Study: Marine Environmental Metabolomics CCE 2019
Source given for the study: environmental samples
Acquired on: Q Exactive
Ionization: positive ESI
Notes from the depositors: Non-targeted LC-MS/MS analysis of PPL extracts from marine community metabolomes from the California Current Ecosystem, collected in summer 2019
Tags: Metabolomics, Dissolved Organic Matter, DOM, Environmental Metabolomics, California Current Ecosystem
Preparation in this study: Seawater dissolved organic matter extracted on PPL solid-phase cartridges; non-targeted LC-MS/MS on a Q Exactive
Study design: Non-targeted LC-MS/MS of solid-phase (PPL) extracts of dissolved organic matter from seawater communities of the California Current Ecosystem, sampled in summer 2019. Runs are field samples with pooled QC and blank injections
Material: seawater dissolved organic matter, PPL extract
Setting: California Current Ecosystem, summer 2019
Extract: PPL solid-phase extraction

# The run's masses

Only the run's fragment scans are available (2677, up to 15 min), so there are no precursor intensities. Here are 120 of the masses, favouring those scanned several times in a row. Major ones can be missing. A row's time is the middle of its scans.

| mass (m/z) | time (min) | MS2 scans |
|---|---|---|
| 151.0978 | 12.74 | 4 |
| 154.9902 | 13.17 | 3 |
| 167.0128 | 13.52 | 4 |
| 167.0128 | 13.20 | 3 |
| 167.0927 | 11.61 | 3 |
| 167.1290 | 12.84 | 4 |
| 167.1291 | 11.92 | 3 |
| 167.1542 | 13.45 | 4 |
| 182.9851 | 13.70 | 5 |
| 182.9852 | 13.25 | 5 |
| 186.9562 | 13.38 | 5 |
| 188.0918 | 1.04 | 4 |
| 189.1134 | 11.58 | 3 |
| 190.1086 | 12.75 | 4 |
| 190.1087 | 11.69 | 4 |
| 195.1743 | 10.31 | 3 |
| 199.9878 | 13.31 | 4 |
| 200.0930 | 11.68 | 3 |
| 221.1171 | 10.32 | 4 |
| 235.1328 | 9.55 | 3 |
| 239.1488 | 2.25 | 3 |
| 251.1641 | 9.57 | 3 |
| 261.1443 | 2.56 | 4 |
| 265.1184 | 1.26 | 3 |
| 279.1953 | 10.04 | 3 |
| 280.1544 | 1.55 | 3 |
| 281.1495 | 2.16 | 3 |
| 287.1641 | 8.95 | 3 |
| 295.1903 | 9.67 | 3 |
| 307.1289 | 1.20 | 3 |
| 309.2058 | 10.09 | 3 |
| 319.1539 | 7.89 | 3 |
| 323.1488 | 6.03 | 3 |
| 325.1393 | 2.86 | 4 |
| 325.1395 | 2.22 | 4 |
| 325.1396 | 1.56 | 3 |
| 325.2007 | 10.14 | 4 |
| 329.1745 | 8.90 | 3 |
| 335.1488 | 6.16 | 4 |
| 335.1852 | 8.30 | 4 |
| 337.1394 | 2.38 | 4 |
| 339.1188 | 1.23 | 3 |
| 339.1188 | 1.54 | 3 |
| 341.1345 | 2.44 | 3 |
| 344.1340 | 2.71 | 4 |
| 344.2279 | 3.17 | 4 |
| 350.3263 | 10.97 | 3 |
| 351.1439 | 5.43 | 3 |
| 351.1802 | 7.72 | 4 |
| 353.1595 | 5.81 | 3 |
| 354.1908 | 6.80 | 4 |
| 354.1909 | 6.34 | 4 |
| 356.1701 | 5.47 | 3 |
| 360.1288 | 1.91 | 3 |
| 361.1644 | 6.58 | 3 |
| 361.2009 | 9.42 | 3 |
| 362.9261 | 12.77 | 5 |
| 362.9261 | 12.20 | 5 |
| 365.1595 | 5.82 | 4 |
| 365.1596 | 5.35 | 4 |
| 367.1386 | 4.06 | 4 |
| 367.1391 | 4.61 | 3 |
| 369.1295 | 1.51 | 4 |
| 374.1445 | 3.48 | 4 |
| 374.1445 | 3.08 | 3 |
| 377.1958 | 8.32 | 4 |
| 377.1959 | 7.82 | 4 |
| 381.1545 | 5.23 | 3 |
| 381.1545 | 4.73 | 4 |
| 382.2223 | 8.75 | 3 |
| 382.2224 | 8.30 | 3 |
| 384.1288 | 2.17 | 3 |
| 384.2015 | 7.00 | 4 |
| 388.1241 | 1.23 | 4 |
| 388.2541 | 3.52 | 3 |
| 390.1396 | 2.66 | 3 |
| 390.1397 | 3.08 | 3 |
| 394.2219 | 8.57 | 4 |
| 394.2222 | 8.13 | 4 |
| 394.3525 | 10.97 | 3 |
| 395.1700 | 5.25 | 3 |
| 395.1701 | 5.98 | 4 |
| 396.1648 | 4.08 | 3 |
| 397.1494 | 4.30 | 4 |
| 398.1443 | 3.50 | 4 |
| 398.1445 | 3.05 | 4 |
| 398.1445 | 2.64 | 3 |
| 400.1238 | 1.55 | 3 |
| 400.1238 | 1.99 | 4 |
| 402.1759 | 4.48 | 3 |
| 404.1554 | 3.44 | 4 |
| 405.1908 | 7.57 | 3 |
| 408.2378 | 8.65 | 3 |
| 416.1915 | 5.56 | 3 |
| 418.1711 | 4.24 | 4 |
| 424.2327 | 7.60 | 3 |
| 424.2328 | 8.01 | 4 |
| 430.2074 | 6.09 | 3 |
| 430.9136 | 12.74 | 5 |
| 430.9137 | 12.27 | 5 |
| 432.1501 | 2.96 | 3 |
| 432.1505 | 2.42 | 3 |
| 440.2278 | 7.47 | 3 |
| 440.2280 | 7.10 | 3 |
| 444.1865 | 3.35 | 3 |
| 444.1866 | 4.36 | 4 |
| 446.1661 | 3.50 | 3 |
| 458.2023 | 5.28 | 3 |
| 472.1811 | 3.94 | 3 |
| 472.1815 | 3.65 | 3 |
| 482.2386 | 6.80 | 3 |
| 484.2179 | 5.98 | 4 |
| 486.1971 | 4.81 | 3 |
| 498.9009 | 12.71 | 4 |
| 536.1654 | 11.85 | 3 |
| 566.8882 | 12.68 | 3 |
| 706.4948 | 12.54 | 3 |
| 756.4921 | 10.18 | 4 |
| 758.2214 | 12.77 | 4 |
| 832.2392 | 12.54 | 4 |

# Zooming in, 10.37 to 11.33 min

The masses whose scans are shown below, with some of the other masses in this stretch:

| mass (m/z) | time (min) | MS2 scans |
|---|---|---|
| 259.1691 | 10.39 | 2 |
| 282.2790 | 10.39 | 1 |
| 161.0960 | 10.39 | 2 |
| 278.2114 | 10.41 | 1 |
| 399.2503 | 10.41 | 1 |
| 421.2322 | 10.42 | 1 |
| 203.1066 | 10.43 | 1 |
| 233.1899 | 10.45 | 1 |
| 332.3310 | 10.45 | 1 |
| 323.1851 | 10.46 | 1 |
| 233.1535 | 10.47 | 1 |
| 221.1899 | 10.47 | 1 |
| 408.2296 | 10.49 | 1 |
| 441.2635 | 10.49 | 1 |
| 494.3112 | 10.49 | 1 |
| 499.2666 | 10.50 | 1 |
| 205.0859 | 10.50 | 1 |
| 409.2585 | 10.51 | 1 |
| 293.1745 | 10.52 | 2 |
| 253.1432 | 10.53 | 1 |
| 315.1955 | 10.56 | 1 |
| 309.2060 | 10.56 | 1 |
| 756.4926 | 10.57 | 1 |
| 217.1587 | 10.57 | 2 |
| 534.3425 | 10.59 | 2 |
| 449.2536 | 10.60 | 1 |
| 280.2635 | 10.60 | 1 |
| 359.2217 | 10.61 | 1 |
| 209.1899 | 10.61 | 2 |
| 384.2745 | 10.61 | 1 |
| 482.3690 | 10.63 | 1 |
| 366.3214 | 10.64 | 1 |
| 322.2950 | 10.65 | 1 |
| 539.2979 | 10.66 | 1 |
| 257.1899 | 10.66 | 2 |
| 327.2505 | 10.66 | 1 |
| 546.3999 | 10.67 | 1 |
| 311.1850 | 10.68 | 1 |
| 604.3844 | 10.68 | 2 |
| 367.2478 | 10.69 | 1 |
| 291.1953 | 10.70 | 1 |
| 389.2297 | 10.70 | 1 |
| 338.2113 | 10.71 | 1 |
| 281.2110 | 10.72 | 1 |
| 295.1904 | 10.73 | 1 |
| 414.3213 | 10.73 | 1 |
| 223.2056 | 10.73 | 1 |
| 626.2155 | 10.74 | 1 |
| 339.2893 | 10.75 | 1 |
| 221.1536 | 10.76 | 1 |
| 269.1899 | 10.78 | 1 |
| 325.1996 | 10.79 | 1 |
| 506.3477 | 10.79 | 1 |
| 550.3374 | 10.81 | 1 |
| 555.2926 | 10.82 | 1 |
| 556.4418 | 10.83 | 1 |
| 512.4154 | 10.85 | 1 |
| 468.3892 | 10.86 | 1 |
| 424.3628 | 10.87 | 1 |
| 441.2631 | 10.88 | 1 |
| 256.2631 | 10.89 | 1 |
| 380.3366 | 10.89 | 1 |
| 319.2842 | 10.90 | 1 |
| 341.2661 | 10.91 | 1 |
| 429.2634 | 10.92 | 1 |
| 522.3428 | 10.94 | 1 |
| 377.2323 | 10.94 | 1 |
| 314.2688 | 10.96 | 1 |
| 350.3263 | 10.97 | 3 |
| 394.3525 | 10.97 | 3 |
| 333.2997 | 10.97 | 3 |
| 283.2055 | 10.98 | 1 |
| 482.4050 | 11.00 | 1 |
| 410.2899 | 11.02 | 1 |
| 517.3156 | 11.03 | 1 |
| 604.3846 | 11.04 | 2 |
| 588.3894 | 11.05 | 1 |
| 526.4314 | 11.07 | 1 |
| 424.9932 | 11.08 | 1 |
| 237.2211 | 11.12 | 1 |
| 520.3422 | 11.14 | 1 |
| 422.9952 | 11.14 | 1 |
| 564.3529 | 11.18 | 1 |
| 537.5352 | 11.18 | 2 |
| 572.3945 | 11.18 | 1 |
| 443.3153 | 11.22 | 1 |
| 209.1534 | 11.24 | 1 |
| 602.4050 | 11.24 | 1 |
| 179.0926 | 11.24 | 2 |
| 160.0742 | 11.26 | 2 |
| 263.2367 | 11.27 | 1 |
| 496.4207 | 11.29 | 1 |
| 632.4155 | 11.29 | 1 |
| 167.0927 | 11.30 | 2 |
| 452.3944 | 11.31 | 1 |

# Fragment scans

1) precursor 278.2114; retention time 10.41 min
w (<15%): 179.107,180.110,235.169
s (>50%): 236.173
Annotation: Ion formula probably C17H28NO2+. This scan alone may not settle the call.

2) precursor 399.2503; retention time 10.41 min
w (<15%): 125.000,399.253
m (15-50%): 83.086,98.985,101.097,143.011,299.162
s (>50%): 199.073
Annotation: Tri(butoxyethyl)phosphate, C18H39O7P, [M+H]+, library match (level 2). SMILES CCCCOCCOP(=O)(OCCOCCCC)OCCOCCCC.
Peaks:
  m/z 83.086 C6H11+
  m/z 98.985 H4O4P+
  m/z 101.097 C6H13O+ from *CCOCCCC
  m/z 125.000 C2H6O4P+
  m/z 143.011 C2H8O5P+
  m/z 199.073 C6H16O5P+
  m/z 299.162 C12H28O6P+ from *OP(=O)(OCCOCCCC)OCCOCCCC
  m/z 399.253 C18H40O7P+ (precursor)

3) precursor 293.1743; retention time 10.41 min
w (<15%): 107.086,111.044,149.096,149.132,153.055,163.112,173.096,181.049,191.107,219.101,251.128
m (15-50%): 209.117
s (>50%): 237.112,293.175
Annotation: Ion C17H25O4+, likely [M+H]+ of C17H24O4; structure open.
Peaks:
  m/z 107.086 C8H11+ (loss of C9H14O4)
  m/z 111.044 C6H7O2+ (loss of C11H18O2)
  m/z 149.096 C10H13O+ (loss of C7H12O3)
  m/z 149.132 C11H17+ (loss of C6H8O4)
  m/z 153.055 C8H9O3+ (loss of C9H16O)
  m/z 163.112 C11H15O+ (loss of C6H10O3)
  m/z 181.049 C9H9O4+ (loss of C8H16)
  m/z 191.107 C12H15O2+ (loss of C5H10O2)
  m/z 209.117 C12H17O3+ (loss of C5H8O)
  m/z 219.101 C13H15O3+ (loss of C4H10O)
  m/z 237.112 C13H17O4+ (loss of C4H8)
  m/z 293.175 C17H25O4+ (precursor)

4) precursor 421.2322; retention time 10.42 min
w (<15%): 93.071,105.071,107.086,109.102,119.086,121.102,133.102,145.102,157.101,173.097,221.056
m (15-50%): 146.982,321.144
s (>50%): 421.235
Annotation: Comes out with scan 2, and the two masses fit one molecule, C18H39O7P, as [M+H]+ there and [M+Na]+ here. [M+Na]+ of C18H39O7P, probably Tri(butoxyethyl)phosphate, CCCCOCCOP(=O)(OCCOCCCC)OCCOCCCC. This scan alone may not settle the call.
Peaks:
  m/z 93.071 C7H9+
  m/z 105.071 C8H9+
  m/z 107.086 C8H11+
  m/z 109.102 C8H13+
  m/z 119.086 C9H11+
  m/z 121.102 C9H13+
  m/z 133.102 C10H13+
  m/z 146.982 C2H5NaO4P+
  m/z 221.056 C6H15NaO5P+
  m/z 321.144 C12H27NaO6P+ (loss of C6H12O)
  m/z 421.235 C18H39NaO7P+ (precursor)
Possible structures for C18H39O7P [M+Na]+ (probability):
  Tri(butoxyethyl)phosphate, CCCCOCCOP(=O)(OCCOCCCC)OCCOCCCC 0.77
  tris[2-(2-methylpropoxy)ethyl] phosphate, CC(C)COCCOP(=O)(OCCOCC(C)C)OCCOCC(C)C 0.05
  tris(6-hydroxyhexyl) phosphate, O=P(OCCCCCCO)(OCCCCCCO)OCCCCCCO 0.03
  not listed 0.15

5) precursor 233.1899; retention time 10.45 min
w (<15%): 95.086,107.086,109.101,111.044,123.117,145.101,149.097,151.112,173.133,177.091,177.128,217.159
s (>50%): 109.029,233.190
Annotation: The ion is C16H25O+.

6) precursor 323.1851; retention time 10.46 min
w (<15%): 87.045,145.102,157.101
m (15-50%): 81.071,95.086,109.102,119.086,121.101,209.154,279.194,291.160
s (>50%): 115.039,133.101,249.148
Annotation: Ion C18H27O5+, likely [M+H]+ of C18H26O5; structure open.
Peaks:
  m/z 81.071 C6H9+
  m/z 87.045 C4H7O2+
  m/z 95.086 C7H11+
  m/z 109.102 C8H13+
  m/z 115.039 C5H7O3+
  m/z 119.086 C9H11+
  m/z 121.101 C9H13+
  m/z 133.101 C10H13+ (loss of C8H14O5)
  m/z 209.154 C13H21O2+ (loss of C5H6O3)
  m/z 291.160 C17H23O4+ (loss of CH4O)

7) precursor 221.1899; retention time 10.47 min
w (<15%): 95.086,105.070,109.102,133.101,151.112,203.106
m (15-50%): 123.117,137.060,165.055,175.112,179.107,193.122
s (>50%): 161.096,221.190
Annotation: Ion C15H25O+, likely [M+H]+ of C15H24O; structure open.

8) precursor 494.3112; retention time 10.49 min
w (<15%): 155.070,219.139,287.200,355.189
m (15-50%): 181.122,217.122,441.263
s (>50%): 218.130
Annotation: Ion C27H44NO7+, likely [M+NH4]+ of C27H40O7; structure open.
Peaks:
  m/z 181.122 C11H17O2+
  m/z 217.122 C14H17O2+
  m/z 218.130 C14H18O2+•

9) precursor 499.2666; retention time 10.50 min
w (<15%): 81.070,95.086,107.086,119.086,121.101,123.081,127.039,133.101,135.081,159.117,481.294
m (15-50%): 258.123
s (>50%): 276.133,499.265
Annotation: Appears at about the same time as scan 8, and the two masses fit one molecule, C27H40O7, as [M+NH4]+ there and [M+Na]+ here. So this ion is probably C27H40NaO7+.
Peaks:
  m/z 81.070 C6H9+
  m/z 95.086 C7H11+
  m/z 107.086 C8H11+
  m/z 119.086 C9H11+
  m/z 121.101 C9H13+
  m/z 123.081 C8H11O+
  m/z 127.039 C6H7O3+
  m/z 133.101 C10H13+
  m/z 135.081 C9H11O+
  m/z 159.117 C12H15+
  m/z 258.123 C14H19NaO3+•
  m/z 276.133 C14H21NaO4+•
  m/z 499.265 C27H40NaO7+ (precursor)

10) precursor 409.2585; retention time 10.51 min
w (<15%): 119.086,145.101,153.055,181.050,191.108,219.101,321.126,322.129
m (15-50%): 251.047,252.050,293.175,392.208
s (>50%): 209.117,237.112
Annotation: Ion C23H37O6+, likely [M+H]+ of C23H36O6; structure open.
Peaks:
  m/z 119.086 C9H11+
  m/z 153.055 C8H9O3+
  m/z 181.050 C9H9O4+
  m/z 191.108 C12H15O2+
  m/z 209.117 C12H17O3+
  m/z 219.101 C13H15O3+ (loss of C10H22O3)
  m/z 237.112 C13H17O4+ (loss of C10H20O2)
  m/z 293.175 C17H25O4+ (loss of C6H12O2)

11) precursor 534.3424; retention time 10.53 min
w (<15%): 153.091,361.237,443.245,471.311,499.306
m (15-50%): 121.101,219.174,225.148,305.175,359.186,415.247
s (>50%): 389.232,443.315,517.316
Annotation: Ion C30H48NO7+, likely [M+NH4]+ of C30H44O7; structure open.
Peaks:
  m/z 121.101 C9H13+
  m/z 153.091 C9H13O2+
  m/z 219.174 C15H23O+
  m/z 225.148 C13H21O3+
  m/z 305.175 C18H25O4+
  m/z 359.186 C21H27O5+ (loss of C9H21NO2)
  m/z 361.237 C22H33O4+ (loss of C8H15NO3)
  m/z 471.311 C29H43O5+ (loss of CH5NO2)
  m/z 499.306 C30H43O6+ (loss of H2O + NH3)
  m/z 517.316 C30H45O7+ (loss of NH3)

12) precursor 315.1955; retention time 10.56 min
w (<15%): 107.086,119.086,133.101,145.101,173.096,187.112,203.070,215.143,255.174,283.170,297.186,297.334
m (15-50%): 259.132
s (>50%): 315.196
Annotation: The ion is C20H27O3+.
Peaks:
  m/z 107.086 C8H11+
  m/z 119.086 C9H11+ (loss of C11H16O3)
  m/z 133.101 C10H13+ (loss of C10H14O3)
  m/z 187.112 C13H15O+ (loss of C7H12O2)
  m/z 215.143 C15H19O+ (loss of C5H8O2)
  m/z 283.170 C19H23O2+ (loss of CH4O)
  m/z 297.186 C20H25O2+ (loss of H2O)
  m/z 315.196 C20H27O3+ (precursor)

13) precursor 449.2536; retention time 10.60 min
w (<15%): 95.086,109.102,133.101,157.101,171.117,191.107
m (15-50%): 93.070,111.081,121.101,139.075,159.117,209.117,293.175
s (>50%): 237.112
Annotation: The ion is C25H37O7+.
Peaks:
  m/z 93.070 C7H9+
  m/z 95.086 C7H11+
  m/z 109.102 C8H13+
  m/z 111.081 C7H11O+
  m/z 121.101 C9H13+
  m/z 133.101 C10H13+
  m/z 139.075 C8H11O2+
  m/z 159.117 C12H15+
  m/z 171.117 C13H15+
  m/z 191.107 C12H15O2+
  m/z 209.117 C12H17O3+
  m/z 293.175 C17H25O4+ (loss of C8H12O3)

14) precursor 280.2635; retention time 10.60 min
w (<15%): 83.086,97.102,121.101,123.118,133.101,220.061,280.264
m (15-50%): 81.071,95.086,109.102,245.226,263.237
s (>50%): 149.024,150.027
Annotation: Ion formula probably C18H34NO+. Some main peaks are unassigned, so the spectrum may be mixed.

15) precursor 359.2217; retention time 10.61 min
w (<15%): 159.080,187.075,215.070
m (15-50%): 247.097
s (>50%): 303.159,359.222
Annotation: Ion C22H31O4+, likely [M+H]+ of C22H30O4; structure open.

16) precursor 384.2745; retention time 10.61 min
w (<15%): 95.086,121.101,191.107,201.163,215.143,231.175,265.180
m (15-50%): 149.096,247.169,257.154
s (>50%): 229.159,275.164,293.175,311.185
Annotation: Ion C21H38NO5+, likely [M+NH4]+ of C21H34O5; structure open. Some main peaks are unassigned, so the spectrum may be mixed.

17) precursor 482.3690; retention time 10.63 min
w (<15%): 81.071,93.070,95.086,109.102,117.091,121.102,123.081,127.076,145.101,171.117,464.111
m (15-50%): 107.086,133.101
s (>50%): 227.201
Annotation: Ion C24H52NO8+, likely [M+NH4]+ of C24H48O8; structure open. This scan alone may not settle the call.
Peaks:
  m/z 81.071 C6H9+
  m/z 93.070 C7H9+
  m/z 95.086 C7H11+
  m/z 107.086 C8H11+
  m/z 109.102 C8H13+
  m/z 117.091 C6H13O2+
  m/z 121.102 C9H13+
  m/z 123.081 C8H11O+
  m/z 127.076 C7H11O2+
  m/z 133.101 C10H13+
  m/z 171.117 C13H15+
  m/z 227.201 C14H27O2+
Possible structures for C24H48O8 [M+NH4]+ (probability):
  CCCCCCCCCCCC(=O)OCCOCCOCCOCCOCCOCCO 0.12
  not listed 0.88

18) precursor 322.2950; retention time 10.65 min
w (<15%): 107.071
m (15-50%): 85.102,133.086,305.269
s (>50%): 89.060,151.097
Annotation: [M+NH4]+ of C17H36O4; a weak lead is 2-[2-(2-undecoxyethoxy)ethoxy]ethanol, CCCCCCCCCCCOCCOCCOCCO or something close to it.
Peaks:
  m/z 85.102 C6H13+
  m/z 107.071 C4H11O3+
  m/z 151.097 C6H15O4+ (loss of C11H25N)
  m/z 305.269 C17H37O4+ (loss of NH3)

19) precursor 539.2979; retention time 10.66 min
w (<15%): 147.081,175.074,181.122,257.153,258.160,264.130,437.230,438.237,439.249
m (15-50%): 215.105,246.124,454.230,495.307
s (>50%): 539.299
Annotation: Elutes with scan 11, and together they fit one molecule, C30H44O7, as [M+NH4]+ there and [M+Na]+ here. The ion is then C30H44NaO7+.
Peaks:
  m/z 147.081 C10H11O+
  m/z 175.074 C9H12NaO2+
  m/z 181.122 C11H17O2+
  m/z 215.105 C12H16NaO2+
  m/z 246.124 C13H19NaO3+•
  m/z 257.153 C15H22NaO2+
  m/z 258.160 C15H23NaO2+•
  m/z 437.230 C25H34NaO5+ (loss of C5H10O2)
  m/z 439.249 C27H35O5+
  m/z 539.299 C30H44NaO7+ (precursor)

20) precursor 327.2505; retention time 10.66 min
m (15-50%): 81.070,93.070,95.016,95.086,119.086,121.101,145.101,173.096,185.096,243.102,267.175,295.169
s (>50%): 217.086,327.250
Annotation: Elutes with scan 18, and the two masses fit one molecule, C17H36O4, as [M+NH4]+ there and [M+Na]+ here. So this ion is probably C17H36NaO4+.

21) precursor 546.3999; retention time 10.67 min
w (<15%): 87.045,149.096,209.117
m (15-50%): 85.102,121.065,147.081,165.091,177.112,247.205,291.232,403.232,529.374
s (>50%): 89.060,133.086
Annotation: [M+NH4]+ of C29H52O8; a weak lead is CCCCCCCCCc1ccc(OCCOCCOCCOCCOCCOCCOCCO)cc1 or something close to it.
Peaks:
  m/z 85.102 C6H13+
  m/z 87.045 C4H7O2+
  m/z 121.065 C8H9O+
  m/z 147.081 C10H11O+
  m/z 149.096 C10H13O+
  m/z 165.091 C10H13O2+
  m/z 209.117 C12H17O3+
  m/z 247.205 C17H27O+
  m/z 291.232 C19H31O2+
  m/z 529.374 C29H53O8+ (loss of NH3)
Possible structures for C29H52O8 [M+NH4]+ (probability):
  CCCCCCCCCc1ccc(OCCOCCOCCOCCOCCOCCOCCO)cc1 0.22
  CCCCCCC(C)(C)c1ccc(OCCOCCOCCOCCOCCOCCOCCO)cc1 0.18
  not listed 0.60

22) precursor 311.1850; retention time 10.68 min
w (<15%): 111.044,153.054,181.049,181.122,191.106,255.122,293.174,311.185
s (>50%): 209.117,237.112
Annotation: The ion is C17H27O5+. This scan alone may not settle the call.

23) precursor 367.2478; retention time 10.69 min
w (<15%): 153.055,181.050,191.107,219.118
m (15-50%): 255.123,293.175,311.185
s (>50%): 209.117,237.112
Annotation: Ion C21H35O5+, likely [M+H]+ of C21H34O5; structure open.
Peaks:
  m/z 153.055 C8H9O3+
  m/z 181.050 C9H9O4+ (loss of C12H26O)
  m/z 209.117 C12H17O3+ (loss of C9H18O2)
  m/z 237.112 C13H17O4+ (loss of C8H18O)
  m/z 255.123 C13H19O5+ (loss of C8H16)

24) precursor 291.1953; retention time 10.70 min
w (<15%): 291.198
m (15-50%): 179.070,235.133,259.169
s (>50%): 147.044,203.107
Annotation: Tentatively COC(=O)C=Cc1cc(C(C)(C)C)c(O)c(C(C)(C)C)c1 (C18H26O3, [M+H]+).
Peaks:
  m/z 147.044 C9H7O2+ (loss of C9H20O)
  m/z 179.070 C10H11O3+ (loss of C8H16)
  m/z 203.107 C13H15O2+ (loss of C5H12O)
  m/z 235.133 C14H19O3+ (loss of C4H8)
  m/z 259.169 C17H23O2+ (loss of CH4O)
  m/z 291.198 C18H27O3+ (precursor)
Possible structures for C18H26O3 [M+H]+ (probability):
  COC(=O)C=Cc1cc(C(C)(C)C)c(O)c(C(C)(C)C)c1 0.58
  COC(=O)C=Cc1cc(C(C)(C)C)cc(C(C)(C)C)c1O 0.09
  not listed 0.33

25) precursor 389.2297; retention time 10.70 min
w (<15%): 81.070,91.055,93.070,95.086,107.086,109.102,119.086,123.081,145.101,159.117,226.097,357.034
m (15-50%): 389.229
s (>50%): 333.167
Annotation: Appears at about the same time as scan 23, and the two masses fit one molecule, C21H34O5, as [M+H]+ there and [M+Na]+ here. The ion is then C21H34NaO5+.

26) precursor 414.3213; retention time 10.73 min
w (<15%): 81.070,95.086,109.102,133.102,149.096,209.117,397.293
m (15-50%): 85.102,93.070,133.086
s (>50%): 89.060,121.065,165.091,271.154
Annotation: Ion C23H44NO5+, likely [M+NH4]+ of C23H40O5; structure open.
Peaks:
  m/z 81.070 C6H9+
  m/z 85.102 C6H13+
  m/z 93.070 C7H9+
  m/z 95.086 C7H11+
  m/z 109.102 C8H13+
  m/z 121.065 C8H9O+
  m/z 133.102 C10H13+
  m/z 149.096 C10H13O+
  m/z 165.091 C10H13O2+
  m/z 209.117 C12H17O3+
  m/z 271.154 C14H23O5+ (loss of C9H21N)

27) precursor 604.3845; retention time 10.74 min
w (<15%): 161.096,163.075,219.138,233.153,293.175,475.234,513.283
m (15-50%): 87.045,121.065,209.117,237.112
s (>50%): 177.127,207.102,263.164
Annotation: Tentatively Cc1cc(CCC(=O)OCCOCCOCCOC(=O)CCc2cc(C)c(O)c(C(C)(C)C)c2)cc(C(C)(C)C)c1O (C34H50O8, [M+NH4]+).
Peaks:
  m/z 87.045 C4H7O2+
  m/z 121.065 C8H9O+
  m/z 163.075 C10H11O2+
  m/z 177.127 C12H17O+
  m/z 207.102 C12H15O3+
  m/z 209.117 C12H17O3+
  m/z 219.138 C14H19O2+
  m/z 237.112 C13H17O4+
  m/z 263.164 C16H23O3+
  m/z 293.175 C17H25O4+
  m/z 475.234 C26H35O8+ (loss of C8H19N)
Possible structures for C34H50O8 [M+NH4]+ (probability):
  Cc1cc(CCC(=O)OCCOCCOCCOC(=O)CCc2cc(C)c(O)c(C(C)(C)C)c2)cc(C(C)(C)C)c1O 0.66
  Cc1cc(CCC(=O)OCCCOCOCCOC(=O)CCc2cc(C)c(O)c(C(C)(C)C)c2)cc(C(C)(C)C)c1O 0.03
  not listed 0.31

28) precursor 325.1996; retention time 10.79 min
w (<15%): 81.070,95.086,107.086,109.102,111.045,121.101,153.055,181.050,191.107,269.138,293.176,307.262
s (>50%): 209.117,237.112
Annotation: Ion C18H29O5+, likely [M+H]+ of C18H28O5; structure open.
Peaks:
  m/z 81.070 C6H9+
  m/z 95.086 C7H11+
  m/z 107.086 C8H11+
  m/z 109.102 C8H13+
  m/z 111.045 C6H7O2+
  m/z 121.101 C9H13+
  m/z 153.055 C8H9O3+ (loss of C10H20O2)
  m/z 181.050 C9H9O4+ (loss of C9H20O)
  m/z 191.107 C12H15O2+ (loss of C6H14O3)
  m/z 209.117 C12H17O3+ (loss of C6H12O2)
  m/z 237.112 C13H17O4+ (loss of C5H12O)
  m/z 293.176 C17H25O4+ (loss of CH4O)

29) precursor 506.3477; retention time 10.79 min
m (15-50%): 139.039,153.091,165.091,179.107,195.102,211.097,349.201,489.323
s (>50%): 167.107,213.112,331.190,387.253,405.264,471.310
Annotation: Ion C29H48NO6+, likely [M+NH4]+ of C29H44O6; structure open.
Peaks:
  m/z 139.039 C7H7O3+
  m/z 153.091 C9H13O2+
  m/z 165.091 C10H13O2+
  m/z 167.107 C10H15O2+
  m/z 179.107 C11H15O2+
  m/z 195.102 C11H15O3+
  m/z 211.097 C11H15O4+
  m/z 213.112 C11H17O4+
  m/z 405.264 C24H37O5+ (loss of C5H11NO)
  m/z 489.323 C29H45O6+ (loss of NH3)

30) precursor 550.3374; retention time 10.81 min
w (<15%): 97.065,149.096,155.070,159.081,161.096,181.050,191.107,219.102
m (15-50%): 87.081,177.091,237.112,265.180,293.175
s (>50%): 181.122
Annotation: Ion C30H48NO8+, likely [M+NH4]+ of C30H44O8; structure open.
Peaks:
  m/z 87.081 C5H11O+
  m/z 97.065 C6H9O+
  m/z 149.096 C10H13O+
  m/z 155.070 C8H11O3+
  m/z 159.081 C11H11O+
  m/z 161.096 C11H13O+
  m/z 177.091 C11H13O2+
  m/z 181.050 C9H9O4+
  m/z 181.122 C11H17O2+
  m/z 191.107 C12H15O2+
  m/z 219.102 C13H15O3+
  m/z 237.112 C13H17O4+
  m/z 265.180 C16H25O3+
  m/z 293.175 C17H25O4+

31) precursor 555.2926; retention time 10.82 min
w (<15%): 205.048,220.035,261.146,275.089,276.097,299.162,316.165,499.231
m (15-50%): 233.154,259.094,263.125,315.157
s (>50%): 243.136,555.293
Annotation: Appears at about the same time as scan 30, and the two masses fit one molecule, C30H44O8, as [M+NH4]+ there and [M+Na]+ here. That would make the ion C30H44NaO8+.
Peaks:
  m/z 205.048 C9H10NaO4+
  m/z 233.154 C15H21O2+
  m/z 243.136 C14H20NaO2+
  m/z 259.094 C13H16NaO4+
  m/z 263.125 C13H20NaO4+
  m/z 275.089 C13H16NaO5+
  m/z 299.162 C17H24NaO3+
  m/z 315.157 C17H24NaO4+
  m/z 499.231 C26H36NaO8+ (loss of C4H8)
  m/z 555.293 C30H44NaO8+ (precursor)

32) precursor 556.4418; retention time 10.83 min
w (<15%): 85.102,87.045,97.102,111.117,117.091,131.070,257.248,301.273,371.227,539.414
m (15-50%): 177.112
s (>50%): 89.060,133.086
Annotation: [M+NH4]+ of C28H58O9; a weak lead is Octaethylene glycol monododecyl ether, CCCCCCCCCCCCOCCOCCOCCOCCOCCOCCOCCOCCO or something close to it.
Peaks:
  m/z 85.102 C6H13+
  m/z 87.045 C4H7O2+
  m/z 89.060 C4H9O2+
  m/z 117.091 C6H13O2+
  m/z 131.070 C6H11O3+
  m/z 133.086 C6H13O3+
  m/z 177.112 C8H17O4+
  m/z 257.248 C16H33O2+
Possible structures for C28H58O9 [M+NH4]+ (probability):
  Octaethylene glycol monododecyl ether, CCCCCCCCCCCCOCCOCCOCCOCCOCCOCCOCCOCCO 0.35
  not listed 0.65

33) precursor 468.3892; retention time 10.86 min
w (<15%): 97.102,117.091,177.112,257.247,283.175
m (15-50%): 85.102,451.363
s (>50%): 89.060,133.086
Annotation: Ion C24H54NO7+, likely [M+NH4]+ of C24H50O7; structure open.
Peaks:
  m/z 85.102 C6H13+
  m/z 257.247 C16H33O2+
  m/z 283.175 C12H27O7+ (loss of C12H27N)
  m/z 451.363 C24H51O7+ (loss of NH3)
Possible structures for C24H50O7 [M+NH4]+ (probability):
  Hexaethylene glycol monododecyl ether, CCCCCCCCCCCCOCCOCCOCCOCCOCCOCCO 0.38
  CCCCCCCCCCC(C)OCCOCCOCCOCCOCCOCCO (in silico) 0.05
  not listed 0.57

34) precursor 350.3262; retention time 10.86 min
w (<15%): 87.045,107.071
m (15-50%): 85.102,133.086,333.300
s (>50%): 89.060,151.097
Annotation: [M+NH4]+ of C19H40O4; a weak lead is 2-[2-(2-tridecoxyethoxy)ethoxy]ethanol, CCCCCCCCCCCCCOCCOCCOCCO or something close to it.
Peaks:
  m/z 85.102 C6H13+
  m/z 87.045 C4H7O2+
  m/z 107.071 C4H11O3+
  m/z 151.097 C6H15O4+ (loss of C13H29N)

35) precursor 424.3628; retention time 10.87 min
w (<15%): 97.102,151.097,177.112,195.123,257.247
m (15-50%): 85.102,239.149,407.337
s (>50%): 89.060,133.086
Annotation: [M+NH4]+ of C22H46O6; probably Laureth-5, CCCCCCCCCCCCOCCOCCOCCOCCOCCO or a near isomer.
Peaks:
  m/z 85.102 C6H13+
  m/z 151.097 C6H15O4+
  m/z 239.149 C10H23O6+ (loss of C12H27N)

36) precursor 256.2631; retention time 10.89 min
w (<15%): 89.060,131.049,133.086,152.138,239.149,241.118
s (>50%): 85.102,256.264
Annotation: The ion is C16H34NO+. This scan alone may not settle the call.
Peaks:
  m/z 85.102 C6H13+ (loss of C10H21NO)
  m/z 256.264 C16H34NO+ (precursor)

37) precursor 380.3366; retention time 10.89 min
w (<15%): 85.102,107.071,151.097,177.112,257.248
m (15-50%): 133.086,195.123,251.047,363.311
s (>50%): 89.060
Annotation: [M+NH4]+ of C20H42O5; probably 3,6,9,12-Tetraoxatetracosan-1-ol, CCCCCCCCCCCCOCCOCCOCCOCCO or a near isomer.
Peaks:
  m/z 85.102 C6H13+
  m/z 107.071 C4H11O3+
  m/z 151.097 C6H15O4+
  m/z 195.123 C8H19O5+ (loss of C12H27N)
  m/z 363.311 C20H43O5+ (loss of NH3)

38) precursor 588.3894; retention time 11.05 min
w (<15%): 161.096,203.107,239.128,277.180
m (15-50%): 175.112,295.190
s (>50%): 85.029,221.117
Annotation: Formula only (level 4): ion C34H54NO7+; adduct uncertain.
Peaks:
  m/z 85.029 C4H5O2+
  m/z 161.096 C11H13O+
  m/z 175.112 C12H15O+
  m/z 203.107 C13H15O2+
  m/z 221.117 C13H17O3+
  m/z 239.128 C13H19O4+
  m/z 277.180 C17H25O3+
  m/z 295.190 C17H27O4+

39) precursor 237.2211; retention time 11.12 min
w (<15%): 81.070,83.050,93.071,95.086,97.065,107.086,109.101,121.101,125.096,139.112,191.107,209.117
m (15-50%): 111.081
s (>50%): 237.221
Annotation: Ion C16H29O+, likely [M+H]+ of C16H28O; structure open.
Peaks:
  m/z 81.070 C6H9+ (loss of C10H20O)
  m/z 83.050 C5H7O+ (loss of C11H22)
  m/z 93.071 C7H9+ (loss of C9H20O)
  m/z 95.086 C7H11+ (loss of C9H18O)
  m/z 97.065 C6H9O+ (loss of C10H20)
  m/z 107.086 C8H11+ (loss of C8H18O)
  m/z 109.101 C8H13+ (loss of C8H16O)
  m/z 111.081 C7H11O+ (loss of C9H18)
  m/z 121.101 C9H13+ (loss of C7H16O)
  m/z 125.096 C8H13O+ (loss of C8H16)
  m/z 139.112 C9H15O+ (loss of C7H14)
  m/z 237.221 C16H29O+ (precursor)

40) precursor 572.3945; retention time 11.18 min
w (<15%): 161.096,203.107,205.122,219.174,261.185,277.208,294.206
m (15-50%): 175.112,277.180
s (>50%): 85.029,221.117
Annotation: The ion is C34H54NO6+.
Peaks:
  m/z 85.029 C4H5O2+
  m/z 175.112 C12H15O+
  m/z 203.107 C13H15O2+
  m/z 219.174 C15H23O+
  m/z 221.117 C13H17O3+
  m/z 277.180 C17H25O3+
Possible structures for C34H50O6 [M+NH4]+ (probability):
  CC(C)(C)c1cc(CCC(=O)OOC(=O)CCc2cc(C(C)(C)C)c(O)c(C(C)(C)C)c2)cc(C(C)(C)C)c1O 0.18
  not listed 0.82

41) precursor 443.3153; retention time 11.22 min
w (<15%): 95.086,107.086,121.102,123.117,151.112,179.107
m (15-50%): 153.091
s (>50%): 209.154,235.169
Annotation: The ion is C28H43O4+.
Peaks:
  m/z 95.086 C7H11+
  m/z 107.086 C8H11+
  m/z 121.102 C9H13+
  m/z 151.112 C10H15O+
  m/z 153.091 C9H13O2+
  m/z 179.107 C11H15O2+
  m/z 209.154 C13H21O2+
  m/z 235.169 C15H23O2+

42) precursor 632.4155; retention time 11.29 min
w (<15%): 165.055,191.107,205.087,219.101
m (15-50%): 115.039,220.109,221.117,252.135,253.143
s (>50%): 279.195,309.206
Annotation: Ion formula probably C36H58NO8+.

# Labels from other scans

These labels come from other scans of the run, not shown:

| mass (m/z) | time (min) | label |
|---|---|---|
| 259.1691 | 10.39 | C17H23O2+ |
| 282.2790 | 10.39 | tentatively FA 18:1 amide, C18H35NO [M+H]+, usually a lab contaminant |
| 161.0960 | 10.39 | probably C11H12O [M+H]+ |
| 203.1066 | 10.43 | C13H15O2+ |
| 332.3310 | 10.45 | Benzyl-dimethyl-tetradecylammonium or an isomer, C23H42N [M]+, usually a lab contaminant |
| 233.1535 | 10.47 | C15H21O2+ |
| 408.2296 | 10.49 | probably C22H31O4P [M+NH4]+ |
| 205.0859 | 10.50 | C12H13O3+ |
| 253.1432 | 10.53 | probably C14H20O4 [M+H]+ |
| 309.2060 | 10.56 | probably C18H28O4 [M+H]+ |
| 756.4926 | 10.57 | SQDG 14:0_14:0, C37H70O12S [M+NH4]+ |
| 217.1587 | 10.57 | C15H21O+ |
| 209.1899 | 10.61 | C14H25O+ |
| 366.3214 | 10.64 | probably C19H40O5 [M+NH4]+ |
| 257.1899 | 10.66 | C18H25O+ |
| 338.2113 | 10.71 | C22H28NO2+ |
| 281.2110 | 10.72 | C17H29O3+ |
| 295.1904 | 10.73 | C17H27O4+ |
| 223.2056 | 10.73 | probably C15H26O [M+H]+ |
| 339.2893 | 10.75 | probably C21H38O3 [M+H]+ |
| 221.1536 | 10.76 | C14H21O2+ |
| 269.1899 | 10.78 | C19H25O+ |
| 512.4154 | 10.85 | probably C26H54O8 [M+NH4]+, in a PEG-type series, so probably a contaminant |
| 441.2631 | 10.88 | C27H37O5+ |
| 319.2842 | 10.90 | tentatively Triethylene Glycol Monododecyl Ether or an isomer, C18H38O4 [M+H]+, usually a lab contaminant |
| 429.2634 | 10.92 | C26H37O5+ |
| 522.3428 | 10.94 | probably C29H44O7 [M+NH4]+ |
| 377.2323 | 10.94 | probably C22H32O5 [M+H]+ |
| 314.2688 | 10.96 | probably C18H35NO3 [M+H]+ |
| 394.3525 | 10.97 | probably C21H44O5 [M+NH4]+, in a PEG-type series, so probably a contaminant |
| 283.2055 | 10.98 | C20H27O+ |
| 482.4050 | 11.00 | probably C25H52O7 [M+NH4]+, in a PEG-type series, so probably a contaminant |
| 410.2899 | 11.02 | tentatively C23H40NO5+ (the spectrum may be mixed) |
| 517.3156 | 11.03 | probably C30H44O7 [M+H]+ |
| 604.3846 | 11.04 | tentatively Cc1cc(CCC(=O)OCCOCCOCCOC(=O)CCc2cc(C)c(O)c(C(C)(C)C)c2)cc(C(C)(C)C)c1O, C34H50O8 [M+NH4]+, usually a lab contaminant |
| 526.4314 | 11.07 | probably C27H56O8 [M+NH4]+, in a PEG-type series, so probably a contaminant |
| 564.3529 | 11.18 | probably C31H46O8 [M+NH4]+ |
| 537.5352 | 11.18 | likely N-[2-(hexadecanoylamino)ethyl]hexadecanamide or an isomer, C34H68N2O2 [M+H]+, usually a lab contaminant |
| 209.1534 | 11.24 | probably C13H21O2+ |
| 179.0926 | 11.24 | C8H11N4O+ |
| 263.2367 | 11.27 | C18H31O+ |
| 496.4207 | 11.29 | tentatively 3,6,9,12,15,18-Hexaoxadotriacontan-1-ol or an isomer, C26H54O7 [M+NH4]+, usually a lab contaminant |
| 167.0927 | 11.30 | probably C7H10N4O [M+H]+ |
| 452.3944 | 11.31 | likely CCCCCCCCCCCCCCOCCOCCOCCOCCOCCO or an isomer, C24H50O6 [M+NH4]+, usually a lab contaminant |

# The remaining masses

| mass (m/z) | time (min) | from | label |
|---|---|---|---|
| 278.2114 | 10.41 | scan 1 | tentatively C17H28NO2+ |
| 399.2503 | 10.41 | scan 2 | putatively Tri(butoxyethyl)phosphate, C18H39O7P [M+H]+, usually a lab contaminant |
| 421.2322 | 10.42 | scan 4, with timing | probably [M+Na]+ of the molecule that gives 399.2503 (putatively Tri(butoxyethyl)phosphate), usually a lab contaminant |
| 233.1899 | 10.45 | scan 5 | probably C16H25O+ |
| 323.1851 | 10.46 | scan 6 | probably C18H26O5 [M+H]+ |
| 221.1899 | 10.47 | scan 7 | probably C15H24O [M+H]+ |
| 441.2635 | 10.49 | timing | probably [M+H-2H2O]+ of the molecule that gives 494.3112 (C27H40O7) |
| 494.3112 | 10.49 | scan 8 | probably C27H40O7 [M+NH4]+ |
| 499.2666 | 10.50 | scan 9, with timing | probably [M+Na]+ of the molecule that gives 494.3112 (C27H40O7) |
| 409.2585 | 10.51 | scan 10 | probably C23H36O6 [M+H]+ |
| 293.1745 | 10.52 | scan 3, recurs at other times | probably C17H24O4 [M+H]+ (perhaps background, or a peak's tail) |
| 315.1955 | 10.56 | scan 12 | C20H27O3+ |
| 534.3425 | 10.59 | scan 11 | probably C30H44O7 [M+NH4]+ |
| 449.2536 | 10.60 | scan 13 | C25H37O7+ |
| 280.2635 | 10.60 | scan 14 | tentatively C18H34NO+ (the spectrum may be mixed) |
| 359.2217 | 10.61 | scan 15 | probably C22H30O4 [M+H]+ |
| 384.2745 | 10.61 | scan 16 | probably C21H34O5 [M+NH4]+ (the spectrum may be mixed) |
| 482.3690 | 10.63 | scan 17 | probably C24H48O8 [M+NH4]+ |
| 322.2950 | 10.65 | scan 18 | tentatively 2-[2-(2-undecoxyethoxy)ethoxy]ethanol or an isomer, C17H36O4 [M+NH4]+, usually a lab contaminant |
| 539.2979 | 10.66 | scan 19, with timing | probably [M+Na]+ of the molecule that gives 534.3425 (C30H44O7) |
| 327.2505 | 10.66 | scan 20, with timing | probably [M+Na]+ of the molecule that gives 322.2950 (tentatively 2-[2-(2-undecoxyethoxy)ethoxy]ethanol or an isomer), usually a lab contaminant |
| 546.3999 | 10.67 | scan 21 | tentatively CCCCCCCCCc1ccc(OCCOCCOCCOCCOCCOCCOCCO)cc1 or an isomer, C29H52O8 [M+NH4]+, usually a lab contaminant |
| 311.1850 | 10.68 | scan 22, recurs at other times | probably C17H27O5+ (perhaps background, or a peak's tail) |
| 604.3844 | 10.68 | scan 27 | tentatively Cc1cc(CCC(=O)OCCOCCOCCOC(=O)CCc2cc(C)c(O)c(C(C)(C)C)c2)cc(C(C)(C)C)c1O, C34H50O8 [M+NH4]+, usually a lab contaminant |
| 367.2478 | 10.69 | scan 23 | probably C21H34O5 [M+H]+ |
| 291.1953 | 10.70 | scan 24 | tentatively COC(=O)C=Cc1cc(C(C)(C)C)c(O)c(C(C)(C)C)c1, C18H26O3 [M+H]+, usually a lab contaminant |
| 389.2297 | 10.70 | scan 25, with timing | probably [M+Na]+ of the molecule that gives 367.2478 (C21H34O5) |
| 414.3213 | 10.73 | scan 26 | probably C23H40O5 [M+NH4]+ |
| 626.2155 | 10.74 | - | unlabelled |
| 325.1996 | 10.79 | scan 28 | probably C18H28O5 [M+H]+ |
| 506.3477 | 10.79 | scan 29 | probably C29H44O6 [M+NH4]+ |
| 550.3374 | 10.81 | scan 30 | probably C30H44O8 [M+NH4]+ |
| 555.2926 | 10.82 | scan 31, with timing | probably [M+Na]+ of the molecule that gives 550.3374 (C30H44O8) |
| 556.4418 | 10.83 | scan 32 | tentatively Octaethylene glycol monododecyl ether or an isomer, C28H58O9 [M+NH4]+, usually a lab contaminant |
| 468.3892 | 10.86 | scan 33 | probably C24H50O7 [M+NH4]+, in a PEG-type series, so probably a contaminant |
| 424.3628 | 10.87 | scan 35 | likely Laureth-5 or an isomer, C22H46O6 [M+NH4]+, usually a lab contaminant |
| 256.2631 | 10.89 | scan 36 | probably C16H34NO+ |
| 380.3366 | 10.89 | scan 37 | likely 3,6,9,12-Tetraoxatetracosan-1-ol or an isomer, C20H42O5 [M+NH4]+, usually a lab contaminant |
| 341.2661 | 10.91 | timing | probably [M+Na]+ of the molecule that gives 319.2842 (tentatively Triethylene Glycol Monododecyl Ether or an isomer), usually a lab contaminant |
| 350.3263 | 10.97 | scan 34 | tentatively 2-[2-(2-tridecoxyethoxy)ethoxy]ethanol or an isomer, C19H40O4 [M+NH4]+, usually a lab contaminant |
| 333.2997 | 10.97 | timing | probably [M+H]+ of the molecule that gives 350.3263 (tentatively 2-[2-(2-tridecoxyethoxy)ethoxy]ethanol or an isomer), usually a lab contaminant |
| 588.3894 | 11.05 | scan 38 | C34H54NO7+ |
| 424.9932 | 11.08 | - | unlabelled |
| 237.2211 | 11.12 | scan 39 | probably C16H28O [M+H]+ |
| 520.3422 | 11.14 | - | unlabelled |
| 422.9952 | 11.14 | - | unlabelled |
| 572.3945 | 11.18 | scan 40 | C34H54NO6+ |
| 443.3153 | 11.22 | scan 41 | C28H43O4+ |
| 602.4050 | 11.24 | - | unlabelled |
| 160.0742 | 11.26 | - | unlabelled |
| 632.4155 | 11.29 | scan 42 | tentatively C36H58NO8+ |

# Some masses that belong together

- At 10.41 min, 2 masses probably come from one molecule, putatively Tri(butoxyethyl)phosphate (C18H39O7P), usually a lab contaminant: 399.2503 [M+H]+ and 421.2322 [M+Na]+.
- At 10.49 min, 3 masses probably come from one molecule, C27H40O7: 494.3112 [M+NH4]+, 499.2666 [M+Na]+ and 441.2635 [M+H-2H2O]+.
- At 10.59 min, 2 masses probably come from one molecule, C30H44O7: 534.3425 [M+NH4]+ and 539.2979 [M+Na]+.
- At 10.65 min, 2 masses probably come from one molecule, tentatively 2-[2-(2-undecoxyethoxy)ethoxy]ethanol or an isomer (C17H36O4), usually a lab contaminant: 322.2950 [M+NH4]+ and 327.2505 [M+Na]+.
- At 10.69 min, 2 masses probably come from one molecule, C21H34O5: 367.2478 [M+H]+ and 389.2297 [M+Na]+.
- At 10.81 min, 2 masses probably come from one molecule, C30H44O8: 550.3374 [M+NH4]+ and 555.2926 [M+Na]+.
- At 10.90 min, 2 masses probably come from one molecule, tentatively Triethylene Glycol Monododecyl Ether or an isomer (C18H38O4), usually a lab contaminant: 319.2842 [M+H]+ and 341.2661 [M+Na]+.
- At 10.97 min, 2 masses probably come from one molecule, tentatively 2-[2-(2-tridecoxyethoxy)ethoxy]ethanol or an isomer (C19H40O4), usually a lab contaminant: 350.3263 [M+NH4]+ and 333.2997 [M+H]+.